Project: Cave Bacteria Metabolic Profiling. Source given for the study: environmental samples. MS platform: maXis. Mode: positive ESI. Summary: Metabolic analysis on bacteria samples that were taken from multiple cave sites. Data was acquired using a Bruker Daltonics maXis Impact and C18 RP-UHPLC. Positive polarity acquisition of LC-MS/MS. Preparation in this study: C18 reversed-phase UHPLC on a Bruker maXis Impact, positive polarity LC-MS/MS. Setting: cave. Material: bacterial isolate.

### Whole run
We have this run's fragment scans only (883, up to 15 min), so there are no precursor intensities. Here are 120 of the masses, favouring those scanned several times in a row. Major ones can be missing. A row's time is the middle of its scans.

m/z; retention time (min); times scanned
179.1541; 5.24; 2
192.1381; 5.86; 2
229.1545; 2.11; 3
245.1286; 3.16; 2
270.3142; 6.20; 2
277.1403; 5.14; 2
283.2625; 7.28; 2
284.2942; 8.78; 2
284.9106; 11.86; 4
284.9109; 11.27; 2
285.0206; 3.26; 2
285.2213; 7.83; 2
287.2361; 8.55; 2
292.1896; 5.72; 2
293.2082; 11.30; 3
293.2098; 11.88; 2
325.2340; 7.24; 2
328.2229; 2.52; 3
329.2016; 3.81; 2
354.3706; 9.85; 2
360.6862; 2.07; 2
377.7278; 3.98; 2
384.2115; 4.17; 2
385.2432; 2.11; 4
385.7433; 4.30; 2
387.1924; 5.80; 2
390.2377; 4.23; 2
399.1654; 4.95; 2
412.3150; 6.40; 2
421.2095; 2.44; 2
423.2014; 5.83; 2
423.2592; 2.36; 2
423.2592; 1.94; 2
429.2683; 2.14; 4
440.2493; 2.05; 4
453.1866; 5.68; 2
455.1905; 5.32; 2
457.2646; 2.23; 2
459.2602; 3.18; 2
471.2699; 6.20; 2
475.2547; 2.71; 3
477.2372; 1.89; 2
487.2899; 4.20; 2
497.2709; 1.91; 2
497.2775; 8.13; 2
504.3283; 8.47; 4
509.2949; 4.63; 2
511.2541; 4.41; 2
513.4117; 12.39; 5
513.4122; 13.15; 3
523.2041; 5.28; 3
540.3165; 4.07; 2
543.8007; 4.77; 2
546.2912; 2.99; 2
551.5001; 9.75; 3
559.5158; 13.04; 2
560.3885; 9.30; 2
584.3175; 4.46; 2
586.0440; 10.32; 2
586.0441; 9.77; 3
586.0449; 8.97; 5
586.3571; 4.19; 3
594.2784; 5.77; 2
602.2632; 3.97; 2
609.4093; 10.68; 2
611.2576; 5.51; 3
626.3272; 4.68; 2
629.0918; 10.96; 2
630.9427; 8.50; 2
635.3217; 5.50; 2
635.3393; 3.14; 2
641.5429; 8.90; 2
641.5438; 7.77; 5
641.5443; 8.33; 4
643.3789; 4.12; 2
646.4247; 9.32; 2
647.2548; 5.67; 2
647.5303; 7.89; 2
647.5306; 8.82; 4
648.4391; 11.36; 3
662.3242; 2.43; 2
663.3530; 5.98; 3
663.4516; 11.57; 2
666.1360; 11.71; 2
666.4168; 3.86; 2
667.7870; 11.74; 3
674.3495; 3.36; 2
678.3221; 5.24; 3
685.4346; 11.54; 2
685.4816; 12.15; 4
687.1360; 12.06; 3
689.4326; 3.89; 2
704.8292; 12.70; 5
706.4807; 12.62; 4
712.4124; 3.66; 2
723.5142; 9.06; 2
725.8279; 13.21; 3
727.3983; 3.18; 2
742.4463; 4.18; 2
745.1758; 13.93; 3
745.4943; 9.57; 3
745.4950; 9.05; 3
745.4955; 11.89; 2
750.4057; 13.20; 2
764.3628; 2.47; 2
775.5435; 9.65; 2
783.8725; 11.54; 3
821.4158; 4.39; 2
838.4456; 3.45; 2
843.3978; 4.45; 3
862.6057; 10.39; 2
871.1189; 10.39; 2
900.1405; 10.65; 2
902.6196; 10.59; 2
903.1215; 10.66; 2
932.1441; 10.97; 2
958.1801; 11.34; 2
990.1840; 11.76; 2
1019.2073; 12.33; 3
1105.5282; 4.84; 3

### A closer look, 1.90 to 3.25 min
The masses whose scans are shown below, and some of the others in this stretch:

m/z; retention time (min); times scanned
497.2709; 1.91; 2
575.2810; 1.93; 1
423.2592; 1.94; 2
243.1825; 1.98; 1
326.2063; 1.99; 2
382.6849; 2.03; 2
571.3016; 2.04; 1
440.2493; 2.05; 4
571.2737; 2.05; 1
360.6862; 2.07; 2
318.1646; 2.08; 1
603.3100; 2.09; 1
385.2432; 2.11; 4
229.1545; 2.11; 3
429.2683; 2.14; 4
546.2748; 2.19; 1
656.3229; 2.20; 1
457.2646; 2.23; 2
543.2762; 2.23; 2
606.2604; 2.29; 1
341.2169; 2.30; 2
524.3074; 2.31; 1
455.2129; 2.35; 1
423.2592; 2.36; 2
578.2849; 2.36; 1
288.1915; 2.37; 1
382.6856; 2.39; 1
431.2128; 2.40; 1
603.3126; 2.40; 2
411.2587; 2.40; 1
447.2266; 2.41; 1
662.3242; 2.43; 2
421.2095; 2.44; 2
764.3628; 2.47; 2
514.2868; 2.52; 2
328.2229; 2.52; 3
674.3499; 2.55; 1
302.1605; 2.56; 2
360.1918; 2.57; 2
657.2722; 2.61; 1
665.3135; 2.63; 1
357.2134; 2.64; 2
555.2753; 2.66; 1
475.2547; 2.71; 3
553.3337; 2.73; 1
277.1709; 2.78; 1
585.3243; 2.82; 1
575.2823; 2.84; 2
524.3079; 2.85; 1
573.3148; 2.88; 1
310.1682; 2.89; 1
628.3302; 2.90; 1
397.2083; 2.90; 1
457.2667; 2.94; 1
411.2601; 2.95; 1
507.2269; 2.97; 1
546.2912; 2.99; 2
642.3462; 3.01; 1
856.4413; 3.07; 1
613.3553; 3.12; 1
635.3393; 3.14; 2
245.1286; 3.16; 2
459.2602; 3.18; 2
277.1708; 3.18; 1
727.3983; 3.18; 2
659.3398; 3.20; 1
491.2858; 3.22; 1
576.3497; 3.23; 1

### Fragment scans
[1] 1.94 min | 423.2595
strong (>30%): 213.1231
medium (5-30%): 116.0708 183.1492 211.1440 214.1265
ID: Likely formula C21H34N4O5 ([M+H]+, ion C21H35N4O5+).
Candidates for C21H34N4O5 [M+H]+, with the chance of each: CCC(C)C(NC(=O)C1CCCN1)C(=O)N1CCCC1C(=O)N1CCCC1C(=O)O (in silico) (0.08) | CC(C)CC(NC(=O)C1CCCN1)C(=O)N1CCCC1C(=O)N1CCCC1C(=O)O (in silico) (0.04) | other (0.88)
Assigned peaks: m/z 116.0708 C5H10NO2+ | m/z 183.1492 C10H19N2O+ | m/z 211.1440 C11H19N2O2+ | m/z 213.1231 C10H17N2O3+

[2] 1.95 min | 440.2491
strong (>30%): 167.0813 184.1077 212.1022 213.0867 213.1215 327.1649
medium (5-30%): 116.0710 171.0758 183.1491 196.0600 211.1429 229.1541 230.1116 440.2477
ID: Likely formula C20H33N5O6 ([M+H]+, ion C20H34N5O6+).
Candidates for C20H33N5O6 [M+H]+, with the chance of each: CCC(C)C(N)C(=O)N1CCCC1C(=O)NC(CC(N)=O)C(=O)N1CCCC1C(=O)O (in silico) (0.07) | CC(C)CC(N)C(=O)N1CCCC1C(=O)NC(CC(N)=O)C(=O)N1CCCC1C(=O)O (in silico) (0.05) | other (0.88)
Assigned peaks: m/z 116.0710 C5H10NO2+ | m/z 167.0813 C8H11N2O2+ | m/z 171.0758 C7H11N2O3+ | m/z 183.1491 C10H19N2O+ | m/z 184.1077 C8H14N3O2+ | m/z 212.1022 C9H14N3O3+ | m/z 213.0867 C9H13N2O4+ | m/z 229.1541 C11H21N2O3+ | m/z 327.1649 C14H23N4O5+ loss of C6H11NO | m/z 440.2477 C20H34N5O6+ precursor

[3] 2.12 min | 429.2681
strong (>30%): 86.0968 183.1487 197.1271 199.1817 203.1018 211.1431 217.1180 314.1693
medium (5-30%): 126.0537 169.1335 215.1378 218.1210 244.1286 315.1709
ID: Composition C20H37N4O6+; not identified further. Likely class: Polypeptides.
Assigned peaks: m/z 86.0968 C5H12N+ | m/z 169.1335 C9H17N2O+ | m/z 183.1487 C10H19N2O+ | m/z 197.1271 C10H17N2O2+ | m/z 199.1817 C11H23N2O+ | m/z 203.1018 C8H15N2O4+ | m/z 211.1431 C11H19N2O2+ | m/z 215.1378 C10H19N2O3+ | m/z 217.1180 C9H17N2O4+ | m/z 244.1286 C10H18N3O4+ loss of C10H19NO2 | m/z 314.1693 C14H24N3O5+ loss of C6H13NO

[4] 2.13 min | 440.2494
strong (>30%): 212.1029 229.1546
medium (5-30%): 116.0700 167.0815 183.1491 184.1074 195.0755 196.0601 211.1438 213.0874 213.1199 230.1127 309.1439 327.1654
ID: Likely formula C20H33N5O6 ([M+H]+, ion C20H34N5O6+).
Assigned peaks: m/z 116.0700 C5H10NO2+ | m/z 167.0815 C8H11N2O2+ | m/z 183.1491 C10H19N2O+ | m/z 184.1074 C8H14N3O2+ | m/z 195.0755 C9H11N2O3+ | m/z 211.1438 C11H19N2O2+ | m/z 212.1029 C9H14N3O3+ | m/z 213.0874 C9H13N2O4+ | m/z 213.1199 C5H17N4O5+ | m/z 229.1546 C11H21N2O3+ | m/z 230.1127 C9H16N3O4+ | m/z 309.1439 C15H21N2O5+ loss of C5H13N3O | m/z 327.1654 C14H23N4O5+ loss of C6H11NO

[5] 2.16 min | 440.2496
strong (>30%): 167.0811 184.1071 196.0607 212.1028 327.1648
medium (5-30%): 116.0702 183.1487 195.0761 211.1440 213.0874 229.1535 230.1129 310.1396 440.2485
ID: Likely formula C20H33N5O6 ([M+H]+, ion C20H34N5O6+).
Candidates for C20H33N5O6 [M+H]+, with the chance of each: CC(C)CC(N)C(=O)N1CCCC1C(=O)NC(CC(N)=O)C(=O)N1CCCC1C(=O)O (in silico) (0.06) | CCC(C)C(N)C(=O)N1CCCC1C(=O)NC(CC(N)=O)C(=O)N1CCCC1C(=O)O (in silico) (0.04) | other (0.90)
Assigned peaks: m/z 116.0702 C5H10NO2+ | m/z 167.0811 C8H11N2O2+ | m/z 183.1487 C10H19N2O+ | m/z 184.1071 C8H14N3O2+ | m/z 195.0761 C9H11N2O3+ | m/z 211.1440 C11H19N2O2+ | m/z 212.1028 C9H14N3O3+ | m/z 213.0874 C9H13N2O4+ | m/z 229.1535 C11H21N2O3+ | m/z 230.1129 C9H16N3O4+ | m/z 310.1396 C14H20N3O5+ loss of C6H14N2O | m/z 327.1648 C14H23N4O5+ loss of C6H11NO | m/z 440.2485 C20H34N5O6+ precursor

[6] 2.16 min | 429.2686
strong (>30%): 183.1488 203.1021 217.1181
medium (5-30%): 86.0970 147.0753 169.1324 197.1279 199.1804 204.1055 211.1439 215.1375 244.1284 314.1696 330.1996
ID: Likely formula C20H36N4O6 ([M+H]+, ion C20H37N4O6+).
Assigned peaks: m/z 86.0970 C5H12N+ | m/z 147.0753 C5H11N2O3+ | m/z 169.1324 C9H17N2O+ | m/z 183.1488 C10H19N2O+ | m/z 197.1279 C10H17N2O2+ | m/z 199.1804 C11H23N2O+ | m/z 203.1021 C8H15N2O4+ | m/z 211.1439 C11H19N2O2+ | m/z 215.1375 C10H19N2O3+ | m/z 217.1181 C9H17N2O4+ | m/z 244.1284 C10H18N3O4+ loss of C10H19NO2 | m/z 314.1696 C14H24N3O5+ loss of C6H13NO | m/z 330.1996 C15H28N3O5+ loss of C5H9NO

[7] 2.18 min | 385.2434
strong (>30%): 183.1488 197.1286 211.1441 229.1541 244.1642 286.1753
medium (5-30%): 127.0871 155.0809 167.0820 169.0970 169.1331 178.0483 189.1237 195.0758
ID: Likely formula C18H32N4O5 ([M+H]+, ion C18H33N4O5+). Likely class: Polypeptides.
Candidates for C18H32N4O5 [M+H]+, with the chance of each: CC(C)CC(NC(=O)C1CCCN1C(=O)C(N)C(C)C)C(=O)NCC(=O)O (in silico) (0.17) | CCC(C)C(NC(=O)C1CCCN1C(=O)C(N)C(C)C)C(=O)NCC(=O)O (in silico) (0.05) | other (0.78)
Assigned peaks: m/z 127.0871 C6H11N2O+ | m/z 155.0809 C7H11N2O2+ | m/z 167.0820 C8H11N2O2+ | m/z 169.0970 C8H13N2O2+ | m/z 169.1331 C9H17N2O+ | m/z 183.1488 C10H19N2O+ | m/z 189.1237 C8H17N2O3+ loss of C10H16N2O2 | m/z 195.0758 C9H11N2O3+ loss of C9H22N2O2 | m/z 197.1286 C10H17N2O2+ loss of C8H16N2O3 | m/z 211.1441 C11H19N2O2+ loss of C7H14N2O3 | m/z 229.1541 C11H21N2O3+ loss of C7H12N2O2 | m/z 244.1642 C11H22N3O3+ loss of C7H11NO2 | m/z 286.1753 C13H24N3O4+ loss of C5H9NO

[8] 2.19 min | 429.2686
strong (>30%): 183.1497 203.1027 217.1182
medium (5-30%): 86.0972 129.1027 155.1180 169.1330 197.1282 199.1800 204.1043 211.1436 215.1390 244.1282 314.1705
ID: Likely formula C20H36N4O6 ([M+H]+, ion C20H37N4O6+). Likely class: Polypeptides.
Assigned peaks: m/z 86.0972 C5H12N+ | m/z 129.1027 C6H13N2O+ | m/z 155.1180 C8H15N2O+ | m/z 169.1330 C9H17N2O+ | m/z 183.1497 C10H19N2O+ | m/z 197.1282 C10H17N2O2+ | m/z 199.1800 C11H23N2O+ | m/z 203.1027 C8H15N2O4+ | m/z 211.1436 C11H19N2O2+ | m/z 215.1390 C10H19N2O3+ | m/z 217.1182 C9H17N2O4+ | m/z 244.1282 C10H18N3O4+ loss of C10H19NO2 | m/z 314.1705 C14H24N3O5+ loss of C6H13NO

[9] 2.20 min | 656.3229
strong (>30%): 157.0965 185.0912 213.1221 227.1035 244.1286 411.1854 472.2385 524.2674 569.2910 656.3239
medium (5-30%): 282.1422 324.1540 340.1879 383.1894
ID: Tentatively CCC(C)C(NC(=O)C(CCC(=O)O)NC(=O)C1CCCN1C(=O)C1CCCN1C(=O)C(N)CO)C(=O)NC(CC(N)=O)C(=O)O or a related isomer (C28H45N7O11, [M+H]+).
Candidates for C28H45N7O11 [M+H]+, with the chance of each: CCC(C)C(NC(=O)C(CCC(=O)O)NC(=O)C1CCCN1C(=O)C1CCCN1C(=O)C(N)CO)C(=O)NC(CC(N)=O)C(=O)O (0.28) | other (0.72)
Assigned peaks: m/z 157.0965 C7H13N2O2+ | m/z 185.0912 C8H13N2O3+ | m/z 569.2910 C25H41N6O9+ loss of C3H5NO2 | m/z 656.3239 C28H46N7O11+ precursor

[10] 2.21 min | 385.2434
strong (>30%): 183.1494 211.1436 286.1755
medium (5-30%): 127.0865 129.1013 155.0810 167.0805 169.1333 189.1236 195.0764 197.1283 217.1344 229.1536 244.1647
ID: Likely formula C18H32N4O5 ([M+H]+, ion C18H33N4O5+).
Candidates for C18H32N4O5 [M+H]+, with the chance of each: CC(C)CC(NC(=O)C1CCCN1C(=O)C(N)C(C)C)C(=O)NCC(=O)O (in silico) (0.17) | CCC(C)C(NC(=O)C1CCCN1C(=O)C(N)C(C)C)C(=O)NCC(=O)O (in silico) (0.05) | other (0.78)
Assigned peaks: m/z 127.0865 C6H11N2O+ | m/z 129.1013 C6H13N2O+ | m/z 155.0810 C7H11N2O2+ | m/z 167.0805 C8H11N2O2+ | m/z 169.1333 C9H17N2O+ | m/z 183.1494 C10H19N2O+ | m/z 189.1236 C8H17N2O3+ loss of C10H16N2O2 | m/z 195.0764 C9H11N2O3+ loss of C9H22N2O2 | m/z 197.1283 C10H17N2O2+ loss of C8H16N2O3 | m/z 211.1436 C11H19N2O2+ loss of C7H14N2O3 | m/z 229.1536 C11H21N2O3+ loss of C7H12N2O2 | m/z 244.1647 C11H22N3O3+ loss of C7H11NO2 | m/z 286.1755 C13H24N3O4+ loss of C5H9NO

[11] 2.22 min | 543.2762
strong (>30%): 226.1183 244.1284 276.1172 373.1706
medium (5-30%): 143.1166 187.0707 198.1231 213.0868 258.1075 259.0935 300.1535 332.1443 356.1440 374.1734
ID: Likely formula C23H38N6O9 ([M+H]+, ion C23H39N6O9+).
Assigned peaks: m/z 198.1231 C9H16N3O2+ | m/z 226.1183 C10H16N3O3+ | m/z 244.1284 C10H18N3O4+

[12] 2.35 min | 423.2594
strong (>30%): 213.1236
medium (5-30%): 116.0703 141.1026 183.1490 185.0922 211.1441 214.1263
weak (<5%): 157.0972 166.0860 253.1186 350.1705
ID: Likely formula C21H34N4O5 ([M+H]+, ion C21H35N4O5+).
Candidates for C21H34N4O5 [M+H]+, with the chance of each: CCC(C)C(NC(=O)C1CCCN1)C(=O)N1CCCC1C(=O)N1CCCC1C(=O)O (in silico) (0.08) | CC(C)CC(NC(=O)C1CCCN1)C(=O)N1CCCC1C(=O)N1CCCC1C(=O)O (in silico) (0.04) | other (0.88)
Assigned peaks: m/z 116.0703 C5H10NO2+ | m/z 141.1026 C7H13N2O+ | m/z 157.0972 C7H13N2O2+ | m/z 166.0860 C9H12NO2+ | m/z 183.1490 C10H19N2O+ | m/z 185.0922 C8H13N2O3+ | m/z 211.1441 C11H19N2O2+ | m/z 213.1236 C10H17N2O3+ | m/z 253.1186 C12H17N2O4+ loss of C9H18N2O | m/z 350.1705 C17H24N3O5+ loss of C4H11N

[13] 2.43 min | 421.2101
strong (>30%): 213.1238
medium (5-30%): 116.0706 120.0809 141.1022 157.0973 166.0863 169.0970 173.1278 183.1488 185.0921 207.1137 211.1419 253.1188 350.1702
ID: Likely formula C20H28N4O6 ([M+H]+, ion C20H29N4O6+).
Candidates for C20H28N4O6 [M+H]+, with the chance of each: CC(N)C(=O)N1CCCC1C(=O)NC(CO)C(=O)NC(Cc1ccccc1)C(=O)O (in silico) (0.10) | other (0.90)
Assigned peaks: m/z 116.0706 C5H10NO2+ | m/z 120.0809 C8H10N+ | m/z 141.1022 C7H13N2O+ | m/z 157.0973 C7H13N2O2+ | m/z 166.0863 C9H12NO2+ | m/z 169.0970 C8H13N2O2+ | m/z 173.1278 C8H17N2O2+ | m/z 183.1488 C10H19N2O+ | m/z 185.0921 C8H13N2O3+ | m/z 207.1137 C11H15N2O2+ | m/z 213.1238 C10H17N2O3+ | m/z 253.1188 C12H17N2O4+ loss of C8H12N2O2 | m/z 350.1702 C17H24N3O5+ loss of C3H5NO

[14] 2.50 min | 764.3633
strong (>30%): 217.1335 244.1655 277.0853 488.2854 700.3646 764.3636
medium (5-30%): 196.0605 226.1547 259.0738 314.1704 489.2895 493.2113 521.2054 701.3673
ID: Likely formula C35H53N7O10S ([M+H]+, ion C35H54N7O10S+).
Assigned peaks: m/z 217.1335 C13H17N2O+ | m/z 226.1547 C11H20N3O2+ | m/z 244.1655 C11H22N3O3+ | m/z 764.3636 C35H54N7O10S+ precursor

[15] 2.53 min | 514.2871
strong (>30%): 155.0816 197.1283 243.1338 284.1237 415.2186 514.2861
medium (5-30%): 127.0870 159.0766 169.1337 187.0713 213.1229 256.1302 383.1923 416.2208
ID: Likely formula C23H39N5O8 ([M+H]+, ion C23H40N5O8+).
Assigned peaks: m/z 127.0870 C6H11N2O+ | m/z 155.0816 C7H11N2O2+ | m/z 159.0766 C6H11N2O3+ | m/z 169.1337 C9H17N2O+ | m/z 187.0713 C7H11N2O4+ | m/z 197.1283 C10H17N2O2+ | m/z 213.1229 C10H17N2O3+ | m/z 243.1338 C11H19N2O4+ | m/z 256.1302 C11H18N3O4+ | m/z 284.1237 C12H18N3O5+ | m/z 415.2186 C18H31N4O7+ loss of C5H9NO | m/z 514.2861 C23H40N5O8+ precursor

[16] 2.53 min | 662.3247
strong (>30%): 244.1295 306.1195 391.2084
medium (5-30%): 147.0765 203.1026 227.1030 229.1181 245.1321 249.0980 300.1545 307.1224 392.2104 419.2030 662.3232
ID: Likely formula C29H43N9O9 ([M+H]+, ion C29H44N9O9+).
Candidates for C29H43N9O9 [M+H]+, with the chance of each: CC(C)CC(NC(=O)CNC(=O)C(Cc1cnc[nH]1)NC(=O)C1CCC(=O)N1)C(=O)N1CCCC1C(=O)NC(CCC(N)=O)C(=O)O (in silico) (0.12) | CCC(C)C(NC(=O)CNC(=O)C(Cc1cnc[nH]1)NC(=O)C1CCC(=O)N1)C(=O)N1CCCC1C(=O)NC(CCC(N)=O)C(=O)O (in silico) (0.09) | other (0.79)
Assigned peaks: m/z 147.0765 C5H11N2O3+ | m/z 662.3232 C29H44N9O9+ precursor

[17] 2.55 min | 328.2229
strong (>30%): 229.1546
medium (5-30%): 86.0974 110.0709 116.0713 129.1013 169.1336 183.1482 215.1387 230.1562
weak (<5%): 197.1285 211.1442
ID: Likely formula C16H29N3O4 ([M+H]+, ion C16H30N3O4+).
Candidates for C16H29N3O4 [M+H]+, with the chance of each: Diprotin B, CC(C)CC(NC(=O)C1CCCN1C(=O)C(N)C(C)C)C(=O)O (0.50) | CCC(C)C(NC(=O)C1CCCN1C(=O)C(N)C(C)C)C(=O)O (0.31) | other (0.19)
Assigned peaks: m/z 86.0974 C5H12N+ | m/z 110.0709 C5H8N3+ | m/z 116.0713 C5H10NO2+ | m/z 129.1013 C6H13N2O+ loss of C10H17NO3 | m/z 169.1336 C9H17N2O+ loss of C7H13NO3 | m/z 183.1482 C10H19N2O+ loss of C6H11NO3 | m/z 197.1285 C10H17N2O2+ loss of C6H13NO2 | m/z 211.1442 C11H19N2O2+ loss of C5H11NO2 | m/z 215.1387 C10H19N2O3+ loss of C6H11NO | m/z 229.1546 C11H21N2O3+ loss of C5H9NO

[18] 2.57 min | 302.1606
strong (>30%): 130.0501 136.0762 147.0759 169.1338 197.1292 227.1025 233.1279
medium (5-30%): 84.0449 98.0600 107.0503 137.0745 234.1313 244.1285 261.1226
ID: By mass alone: 84.0449 C4H6NO+.

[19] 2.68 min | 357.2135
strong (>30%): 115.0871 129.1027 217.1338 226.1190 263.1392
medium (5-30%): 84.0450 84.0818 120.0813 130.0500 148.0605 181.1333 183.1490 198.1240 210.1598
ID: Likely formula C16H28N4O5 ([M+H]+, ion C16H29N4O5+).
Candidates for C16H28N4O5 [M+H]+, with the chance of each: Pro-Gln-Ile, CCC(C)C(NC(=O)C(CCC(N)=O)NC(=O)C1CCCN1)C(=O)O (0.16) | other (0.84)
Assigned peaks: m/z 84.0450 C4H6NO+ | m/z 84.0818 C5H10N+ | m/z 115.0871 C5H11N2O+ | m/z 120.0813 C8H10N+ | m/z 129.1027 C6H13N2O+ | m/z 130.0500 C5H8NO3+ | m/z 148.0605 C5H10NO4+ | m/z 181.1333 C10H17N2O+ loss of C6H12N2O4 | m/z 183.1490 C10H19N2O+ loss of C6H10N2O4 | m/z 198.1240 C9H16N3O2+ loss of C7H13NO3 | m/z 210.1598 C11H20N3O+ loss of C5H9NO4 | m/z 217.1338 C13H17N2O+ | m/z 226.1190 C10H16N3O3+ loss of C6H13NO2 | m/z 263.1392 C14H19N2O3+

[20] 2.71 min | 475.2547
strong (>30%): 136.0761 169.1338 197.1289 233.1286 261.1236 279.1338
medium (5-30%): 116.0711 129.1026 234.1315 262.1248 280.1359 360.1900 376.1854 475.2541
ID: Likely formula C24H34N4O6 ([M+H]+, ion C24H35N4O6+).
Candidates for C24H34N4O6 [M+H]+, with the chance of each: CC(C)C(N)C(=O)N1CCCC1C(=O)NC(Cc1ccc(O)cc1)C(=O)N1CCCC1C(=O)O (in silico) (0.23) | other (0.77)
Assigned peaks: m/z 116.0711 C5H10NO2+ | m/z 129.1026 C6H13N2O+ | m/z 136.0761 C8H10NO+ | m/z 169.1338 C9H17N2O+ | m/z 197.1289 C10H17N2O2+ | m/z 233.1286 C13H17N2O2+ | m/z 261.1236 C14H17N2O3+ | m/z 279.1338 C14H19N2O4+ loss of C10H16N2O2 | m/z 360.1900 C19H26N3O4+ loss of C5H9NO2 | m/z 376.1854 C19H26N3O5+ loss of C5H9NO | m/z 475.2541 C24H35N4O6+ precursor

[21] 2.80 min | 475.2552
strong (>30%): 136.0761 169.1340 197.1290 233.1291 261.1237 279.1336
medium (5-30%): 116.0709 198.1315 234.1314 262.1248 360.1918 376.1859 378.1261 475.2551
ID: Likely formula C24H34N4O6 ([M+H]+, ion C24H35N4O6+). Likely class: Polypeptides.
Candidates for C24H34N4O6 [M+H]+, with the chance of each: CC(C)C(N)C(=O)N1CCCC1C(=O)NC(Cc1ccc(O)cc1)C(=O)N1CCCC1C(=O)O (in silico) (0.23) | other (0.77)
Assigned peaks: m/z 116.0709 C5H10NO2+ | m/z 136.0761 C8H10NO+ | m/z 169.1340 C9H17N2O+ | m/z 197.1290 C10H17N2O2+ | m/z 233.1291 C13H17N2O2+ | m/z 261.1237 C14H17N2O3+ | m/z 279.1336 C14H19N2O4+ loss of C10H16N2O2 | m/z 360.1918 C19H26N3O4+ loss of C5H9NO2 | m/z 376.1859 C19H26N3O5+ loss of C5H9NO | m/z 475.2551 C24H35N4O6+ precursor

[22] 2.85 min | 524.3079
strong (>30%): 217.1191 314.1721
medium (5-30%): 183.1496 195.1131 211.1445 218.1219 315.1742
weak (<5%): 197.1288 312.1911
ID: Likely formula C25H41N5O7 ([M+H]+, ion C25H42N5O7+). Likely class: Polypeptides.
Candidates for C25H41N5O7 [M+H]+, with the chance of each: CCC(C)C(NC(=O)C1CCCN1)C(=O)N1CCCC1C(=O)N1CCCC1C(=O)NC(C(=O)O)C(C)O (in silico) (0.16) | CC(C)CC(NC(=O)C1CCCN1)C(=O)N1CCCC1C(=O)N1CCCC1C(=O)NC(C(=O)O)C(C)O (in silico) (0.08) | other (0.76)
Assigned peaks: m/z 183.1496 C10H19N2O+ | m/z 195.1131 C10H15N2O2+ | m/z 197.1288 C10H17N2O2+ | m/z 211.1445 C11H19N2O2+ | m/z 217.1191 C9H17N2O4+

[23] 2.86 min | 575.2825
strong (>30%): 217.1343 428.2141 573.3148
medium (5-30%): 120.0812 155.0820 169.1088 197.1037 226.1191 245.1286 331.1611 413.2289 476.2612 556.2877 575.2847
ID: Likely formula C27H38N6O8 ([M+H]+, ion C27H39N6O8+).
Candidates for C27H38N6O8 [M+H]+, with the chance of each: NC(=O)CCC(NC(=O)C1CCCN1C(=O)C1CCCN1C(=O)C(N)Cc1ccccc1)C(=O)NC(CO)C(=O)O (0.43) | other (0.57)
Assigned peaks: m/z 120.0812 C8H10N+ | m/z 155.0820 C7H11N2O2+ | m/z 169.1088 C7H13N4O+ | m/z 217.1343 C13H17N2O+ | m/z 226.1191 C10H16N3O3+ | m/z 245.1286 C14H17N2O2+ | m/z 575.2847 C27H39N6O8+ precursor

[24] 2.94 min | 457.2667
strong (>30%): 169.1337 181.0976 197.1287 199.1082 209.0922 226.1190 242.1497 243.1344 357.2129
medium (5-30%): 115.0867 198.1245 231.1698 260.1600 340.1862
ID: Likely formula C21H36N4O7 ([M+H]+, ion C21H37N4O7+).
Assigned peaks: m/z 115.0867 C5H11N2O+ | m/z 169.1337 C9H17N2O+ | m/z 181.0976 C9H13N2O2+ | m/z 197.1287 C10H17N2O2+ | m/z 198.1245 C9H16N3O2+ | m/z 199.1082 C9H15N2O3+ | m/z 209.0922 C10H13N2O3+ | m/z 226.1190 C10H16N3O3+ | m/z 231.1698 C11H23N2O3+ | m/z 242.1497 C11H20N3O3+ | m/z 243.1344 C11H19N2O4+ | m/z 260.1600 C11H22N3O4+ loss of C10H15NO3 | m/z 340.1862 C16H26N3O5+ loss of C5H11NO2 | m/z 357.2129 C16H29N4O5+ loss of C5H8O2

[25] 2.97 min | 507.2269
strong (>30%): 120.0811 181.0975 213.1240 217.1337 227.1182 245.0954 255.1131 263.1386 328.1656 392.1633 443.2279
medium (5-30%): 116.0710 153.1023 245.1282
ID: Likely formula C24H34N4O6S ([M+H]+, ion C24H35N4O6S+).
Candidates for C24H34N4O6S [M+H]+, with the chance of each: CS(=O)CCC(N)C(=O)N1CCCC1C(=O)NC(Cc1ccccc1)C(=O)N1CCCC1C(=O)O (in silico) (0.11) | other (0.89)
Assigned peaks: m/z 116.0710 C5H10NO2+ | m/z 120.0811 C8H10N+ | m/z 153.1023 C8H13N2O+ | m/z 181.0975 C9H13N2O2+ | m/z 213.1240 C10H17N2O3+ | m/z 217.1337 C13H17N2O+ | m/z 245.1282 C14H17N2O2+ | m/z 263.1386 C14H19N2O3+

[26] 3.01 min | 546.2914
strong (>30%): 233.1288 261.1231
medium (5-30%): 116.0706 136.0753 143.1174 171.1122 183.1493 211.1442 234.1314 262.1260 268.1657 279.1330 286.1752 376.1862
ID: Tentatively CC(N)C(=O)NC(C(=O)N1CCCC1C(=O)NC(Cc1ccc(O)cc1)C(=O)N1CCCC1C(=O)O)C(C)C or a related isomer (C27H39N5O7, [M+H]+). Likely class: Polypeptides.
Assigned peaks: m/z 116.0706 C5H10NO2+ | m/z 136.0753 C8H10NO+ | m/z 143.1174 C7H15N2O+ | m/z 171.1122 C8H15N2O2+ | m/z 183.1493 C10H19N2O+ | m/z 211.1442 C11H19N2O2+ | m/z 233.1288 C13H17N2O2+ | m/z 261.1231 C14H17N2O3+ | m/z 268.1657 C13H22N3O3+

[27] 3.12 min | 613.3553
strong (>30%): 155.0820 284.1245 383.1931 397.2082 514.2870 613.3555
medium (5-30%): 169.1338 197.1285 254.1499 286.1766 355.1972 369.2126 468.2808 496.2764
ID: Likely formula C28H48N6O9 ([M+H]+, ion C28H49N6O9+).
Assigned peaks: m/z 155.0820 C7H11N2O2+ | m/z 169.1338 C9H17N2O+ | m/z 197.1285 C10H17N2O2+ | m/z 254.1499 C12H20N3O3+ | m/z 284.1245 C12H18N3O5+ | m/z 286.1766 C13H24N3O4+ | m/z 496.2764 C23H38N5O7+ loss of C5H11NO2 | m/z 514.2870 C23H40N5O8+ loss of C5H9NO | m/z 613.3555 C28H49N6O9+ precursor

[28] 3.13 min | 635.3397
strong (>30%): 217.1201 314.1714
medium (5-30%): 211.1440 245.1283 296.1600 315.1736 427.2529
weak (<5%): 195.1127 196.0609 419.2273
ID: Appears at about the same time as scan 27, and the two masses fit one molecule, C28H48N6O9, as [M+H]+ there and [M+Na]+ here. From this scan alone: Likely formula C30H46N6O9 ([M+H]+, ion C30H47N6O9+).
Candidates for C30H46N6O9 [M+H]+, with the chance of each: CC(C)CC(NC(=O)C1CCCN1C(=O)C1CCC(=O)N1)C(=O)N1CCCC1C(=O)N1CCCC1C(=O)NC(C(=O)O)C(C)O (in silico) (0.13) | CCC(C)C(NC(=O)C1CCCN1C(=O)C1CCC(=O)N1)C(=O)N1CCCC1C(=O)N1CCCC1C(=O)NC(C(=O)O)C(C)O (in silico) (0.03) | other (0.84)
Assigned peaks: m/z 195.1127 C10H15N2O2+ | m/z 211.1440 C11H19N2O2+ | m/z 245.1283 C14H17N2O2+ | m/z 314.1714 C14H24N3O5+

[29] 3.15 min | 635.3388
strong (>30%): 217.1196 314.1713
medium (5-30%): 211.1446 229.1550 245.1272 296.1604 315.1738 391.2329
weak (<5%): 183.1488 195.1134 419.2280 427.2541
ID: Elutes with scan 27, and the two masses fit one molecule, C28H48N6O9, as [M+H]+ there and [M+Na]+ here. From this scan alone: Likely formula C30H46N6O9 ([M+H]+, ion C30H47N6O9+).
Candidates for C30H46N6O9 [M+H]+, with the chance of each: CC(C)CC(NC(=O)C1CCCN1C(=O)C1CCC(=O)N1)C(=O)N1CCCC1C(=O)N1CCCC1C(=O)NC(C(=O)O)C(C)O (in silico) (0.13) | CCC(C)C(NC(=O)C1CCCN1C(=O)C1CCC(=O)N1)C(=O)N1CCCC1C(=O)N1CCCC1C(=O)NC(C(=O)O)C(C)O (in silico) (0.03) | other (0.84)
Assigned peaks: m/z 183.1488 C10H19N2O+ | m/z 195.1134 C10H15N2O2+ | m/z 211.1446 C11H19N2O2+ | m/z 229.1550 C11H21N2O3+ | m/z 296.1604 C14H22N3O4+ | m/z 314.1713 C14H24N3O5+

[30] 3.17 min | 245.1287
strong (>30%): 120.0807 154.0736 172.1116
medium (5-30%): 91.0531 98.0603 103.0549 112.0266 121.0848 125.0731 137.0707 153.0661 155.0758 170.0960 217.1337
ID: Composition C14H17N2O2+; not identified further.
Assigned peaks: m/z 91.0531 C7H7+ loss of C7H10N2O2 | m/z 98.0603 C5H8NO+ loss of C9H9NO | m/z 103.0549 C8H7+ loss of C6H10N2O2 | m/z 120.0807 C8H10N+ loss of C6H7NO2 | m/z 137.0707 C7H9N2O+ loss of C7H8O | m/z 153.0661 C7H9N2O2+ loss of C7H8 | m/z 170.0960 C12H12N+ loss of C2H5NO2 | m/z 172.1116 C12H14N+ loss of C2H3NO2 | m/z 217.1337 C13H17N2O+ loss of CO

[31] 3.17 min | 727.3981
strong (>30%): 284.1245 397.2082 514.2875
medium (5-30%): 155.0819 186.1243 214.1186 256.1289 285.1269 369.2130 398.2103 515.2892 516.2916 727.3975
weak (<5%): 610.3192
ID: Likely formula C32H54N8O11 ([M+H]+, ion C32H55N8O11+).
Candidates for C32H54N8O11 [M+H]+, with the chance of each: CCC(C)C(NC(=O)C(CCC(=O)O)NC(=O)CNC(=O)C1CCCN1C(=O)C(NC(=O)C(N)CC(N)=O)C(C)C)C(=O)NC(C(=O)O)C(C)C (in silico) (0.08) | CC(C)CC(NC(=O)C(CCC(=O)O)NC(=O)CNC(=O)C1CCCN1C(=O)C(NC(=O)C(N)CC(N)=O)C(C)C)C(=O)NC(C(=O)O)C(C)C (in silico) (0.03) | other (0.89)
Assigned peaks: m/z 155.0819 C7H11N2O2+ | m/z 186.1243 C8H16N3O2+ | m/z 214.1186 C9H16N3O3+ | m/z 727.3975 C32H55N8O11+ precursor

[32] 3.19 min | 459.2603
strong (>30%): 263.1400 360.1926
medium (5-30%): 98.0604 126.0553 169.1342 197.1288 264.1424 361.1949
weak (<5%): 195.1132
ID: Likely formula C24H34N4O5 ([M+H]+, ion C24H35N4O5+).
Candidates for C24H34N4O5 [M+H]+, with the chance of each: CC(C)C(N)C(=O)N1CCCC1C(=O)N1CCCC1C(=O)NC(Cc1ccccc1)C(=O)O (in silico) (0.23) | other (0.77)
Assigned peaks: m/z 98.0604 C5H8NO+ | m/z 126.0553 C6H8NO2+ | m/z 169.1342 C9H17N2O+ | m/z 195.1132 C10H15N2O2+ | m/z 197.1288 C10H17N2O2+ | m/z 263.1400 C14H19N2O3+ loss of C10H16N2O2 | m/z 360.1926 C19H26N3O4+ loss of C5H9NO

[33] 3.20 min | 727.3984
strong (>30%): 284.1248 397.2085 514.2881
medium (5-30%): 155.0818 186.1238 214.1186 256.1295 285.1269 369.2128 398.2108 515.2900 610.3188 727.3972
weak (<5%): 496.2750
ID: Tentative composition C32H55N8O11+.
Assigned peaks: m/z 155.0818 C7H11N2O2+ | m/z 186.1238 C8H16N3O2+ | m/z 214.1186 C9H16N3O3+ | m/z 727.3972 C32H55N8O11+ precursor

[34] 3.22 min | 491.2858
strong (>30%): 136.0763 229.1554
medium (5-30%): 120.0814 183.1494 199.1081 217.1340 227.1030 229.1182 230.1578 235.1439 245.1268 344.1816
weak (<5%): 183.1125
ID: Tentative composition C25H39N4O6+.
Assigned peaks: m/z 120.0814 C8H10N+ | m/z 136.0763 C8H10NO+ | m/z 183.1125 C9H15N2O2+ | m/z 183.1494 C10H19N2O+ | m/z 199.1081 C9H15N2O3+ | m/z 217.1340 C13H17N2O+ | m/z 227.1030 C10H15N2O4+ | m/z 229.1182 C10H17N2O4+ | m/z 229.1554 C11H21N2O3+ | m/z 235.1439 C13H19N2O2+ | m/z 344.1816 C15H26N3O6+ loss of C10H13N

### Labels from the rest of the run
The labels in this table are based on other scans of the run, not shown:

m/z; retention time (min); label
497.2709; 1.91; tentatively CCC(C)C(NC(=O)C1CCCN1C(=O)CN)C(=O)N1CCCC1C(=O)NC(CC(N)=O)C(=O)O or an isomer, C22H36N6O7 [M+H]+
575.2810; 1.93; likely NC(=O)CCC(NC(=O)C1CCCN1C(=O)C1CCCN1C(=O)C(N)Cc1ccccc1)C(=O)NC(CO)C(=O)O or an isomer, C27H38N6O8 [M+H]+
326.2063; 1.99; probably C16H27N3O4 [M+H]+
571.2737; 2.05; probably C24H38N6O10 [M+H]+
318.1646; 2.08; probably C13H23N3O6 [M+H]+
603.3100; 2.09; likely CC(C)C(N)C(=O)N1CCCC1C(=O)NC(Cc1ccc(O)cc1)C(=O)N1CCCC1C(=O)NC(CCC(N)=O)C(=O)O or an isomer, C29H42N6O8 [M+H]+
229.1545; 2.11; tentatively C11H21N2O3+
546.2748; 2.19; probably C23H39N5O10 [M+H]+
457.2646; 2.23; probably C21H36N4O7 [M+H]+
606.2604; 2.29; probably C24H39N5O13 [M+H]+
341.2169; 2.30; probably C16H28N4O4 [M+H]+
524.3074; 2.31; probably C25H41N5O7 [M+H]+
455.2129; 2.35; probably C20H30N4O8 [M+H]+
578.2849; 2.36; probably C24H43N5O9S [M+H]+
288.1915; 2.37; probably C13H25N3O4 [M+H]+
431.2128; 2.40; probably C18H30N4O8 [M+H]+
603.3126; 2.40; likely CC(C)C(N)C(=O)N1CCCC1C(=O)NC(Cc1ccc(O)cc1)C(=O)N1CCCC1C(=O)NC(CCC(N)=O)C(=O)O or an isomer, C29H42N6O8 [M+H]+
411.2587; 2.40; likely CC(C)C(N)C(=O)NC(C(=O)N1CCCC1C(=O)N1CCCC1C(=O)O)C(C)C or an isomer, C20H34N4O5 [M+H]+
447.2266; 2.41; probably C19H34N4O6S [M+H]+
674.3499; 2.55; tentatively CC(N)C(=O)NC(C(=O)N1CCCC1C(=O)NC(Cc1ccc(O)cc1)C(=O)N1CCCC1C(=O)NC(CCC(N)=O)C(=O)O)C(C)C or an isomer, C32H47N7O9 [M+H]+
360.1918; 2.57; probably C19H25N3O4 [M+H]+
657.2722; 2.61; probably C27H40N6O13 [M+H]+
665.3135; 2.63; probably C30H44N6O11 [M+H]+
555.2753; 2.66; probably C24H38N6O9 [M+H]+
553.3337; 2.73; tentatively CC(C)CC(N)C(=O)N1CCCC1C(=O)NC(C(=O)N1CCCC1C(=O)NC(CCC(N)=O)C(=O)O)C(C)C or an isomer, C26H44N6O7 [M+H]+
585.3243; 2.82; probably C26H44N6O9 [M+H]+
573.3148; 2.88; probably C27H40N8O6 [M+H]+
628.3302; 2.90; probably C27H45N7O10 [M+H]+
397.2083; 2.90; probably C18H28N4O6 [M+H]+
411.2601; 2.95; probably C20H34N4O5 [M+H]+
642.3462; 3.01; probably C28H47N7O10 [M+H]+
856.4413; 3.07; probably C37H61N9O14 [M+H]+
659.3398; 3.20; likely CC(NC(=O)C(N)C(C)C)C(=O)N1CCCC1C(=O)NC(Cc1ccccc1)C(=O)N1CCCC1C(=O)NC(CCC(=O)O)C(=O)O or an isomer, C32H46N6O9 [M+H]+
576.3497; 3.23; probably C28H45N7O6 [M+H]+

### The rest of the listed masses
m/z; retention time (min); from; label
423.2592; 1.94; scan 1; probably C21H34N4O5 [M+H]+
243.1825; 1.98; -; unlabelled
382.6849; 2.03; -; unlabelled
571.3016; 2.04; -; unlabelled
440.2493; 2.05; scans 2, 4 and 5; probably C20H33N5O6 [M+H]+
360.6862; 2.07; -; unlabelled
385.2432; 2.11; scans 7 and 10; probably C18H32N4O5 [M+H]+
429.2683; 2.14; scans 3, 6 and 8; probably C20H36N4O6 [M+H]+
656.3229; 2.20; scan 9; tentatively CCC(C)C(NC(=O)C(CCC(=O)O)NC(=O)C1CCCN1C(=O)C1CCCN1C(=O)C(N)CO)C(=O)NC(CC(N)=O)C(=O)O or an isomer, C28H45N7O11 [M+H]+
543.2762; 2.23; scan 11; probably C23H38N6O9 [M+H]+
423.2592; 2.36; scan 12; probably C21H34N4O5 [M+H]+
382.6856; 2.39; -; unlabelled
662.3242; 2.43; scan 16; probably C29H43N9O9 [M+H]+
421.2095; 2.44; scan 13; probably C20H28N4O6 [M+H]+
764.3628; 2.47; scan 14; probably C35H53N7O10S [M+H]+
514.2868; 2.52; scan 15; probably C23H39N5O8 [M+H]+
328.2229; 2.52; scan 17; probably C16H29N3O4 [M+H]+
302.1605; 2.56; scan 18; unlabelled
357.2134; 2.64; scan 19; probably C16H28N4O5 [M+H]+
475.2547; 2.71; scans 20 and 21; probably C24H34N4O6 [M+H]+
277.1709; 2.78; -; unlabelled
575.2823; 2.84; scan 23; probably C27H38N6O8 [M+H]+
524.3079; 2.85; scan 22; probably C25H41N5O7 [M+H]+
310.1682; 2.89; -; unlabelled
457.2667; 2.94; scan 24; probably C21H36N4O7 [M+H]+
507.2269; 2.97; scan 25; probably C24H34N4O6S [M+H]+
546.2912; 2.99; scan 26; tentatively CC(N)C(=O)NC(C(=O)N1CCCC1C(=O)NC(Cc1ccc(O)cc1)C(=O)N1CCCC1C(=O)O)C(C)C or an isomer, C27H39N5O7 [M+H]+
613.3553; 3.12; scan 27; probably C28H48N6O9 [M+H]+
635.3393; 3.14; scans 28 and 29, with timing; probably C30H46N6O9 [M+H]+, though it may just be [M+Na]+ of the molecule that gives 613.3553 (C28H48N6O9)
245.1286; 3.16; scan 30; C14H17N2O2+
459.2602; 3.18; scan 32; probably C24H34N4O5 [M+H]+
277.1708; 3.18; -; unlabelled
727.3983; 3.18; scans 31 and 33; probably C32H54N8O11 [M+H]+
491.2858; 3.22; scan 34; tentatively C25H39N4O6+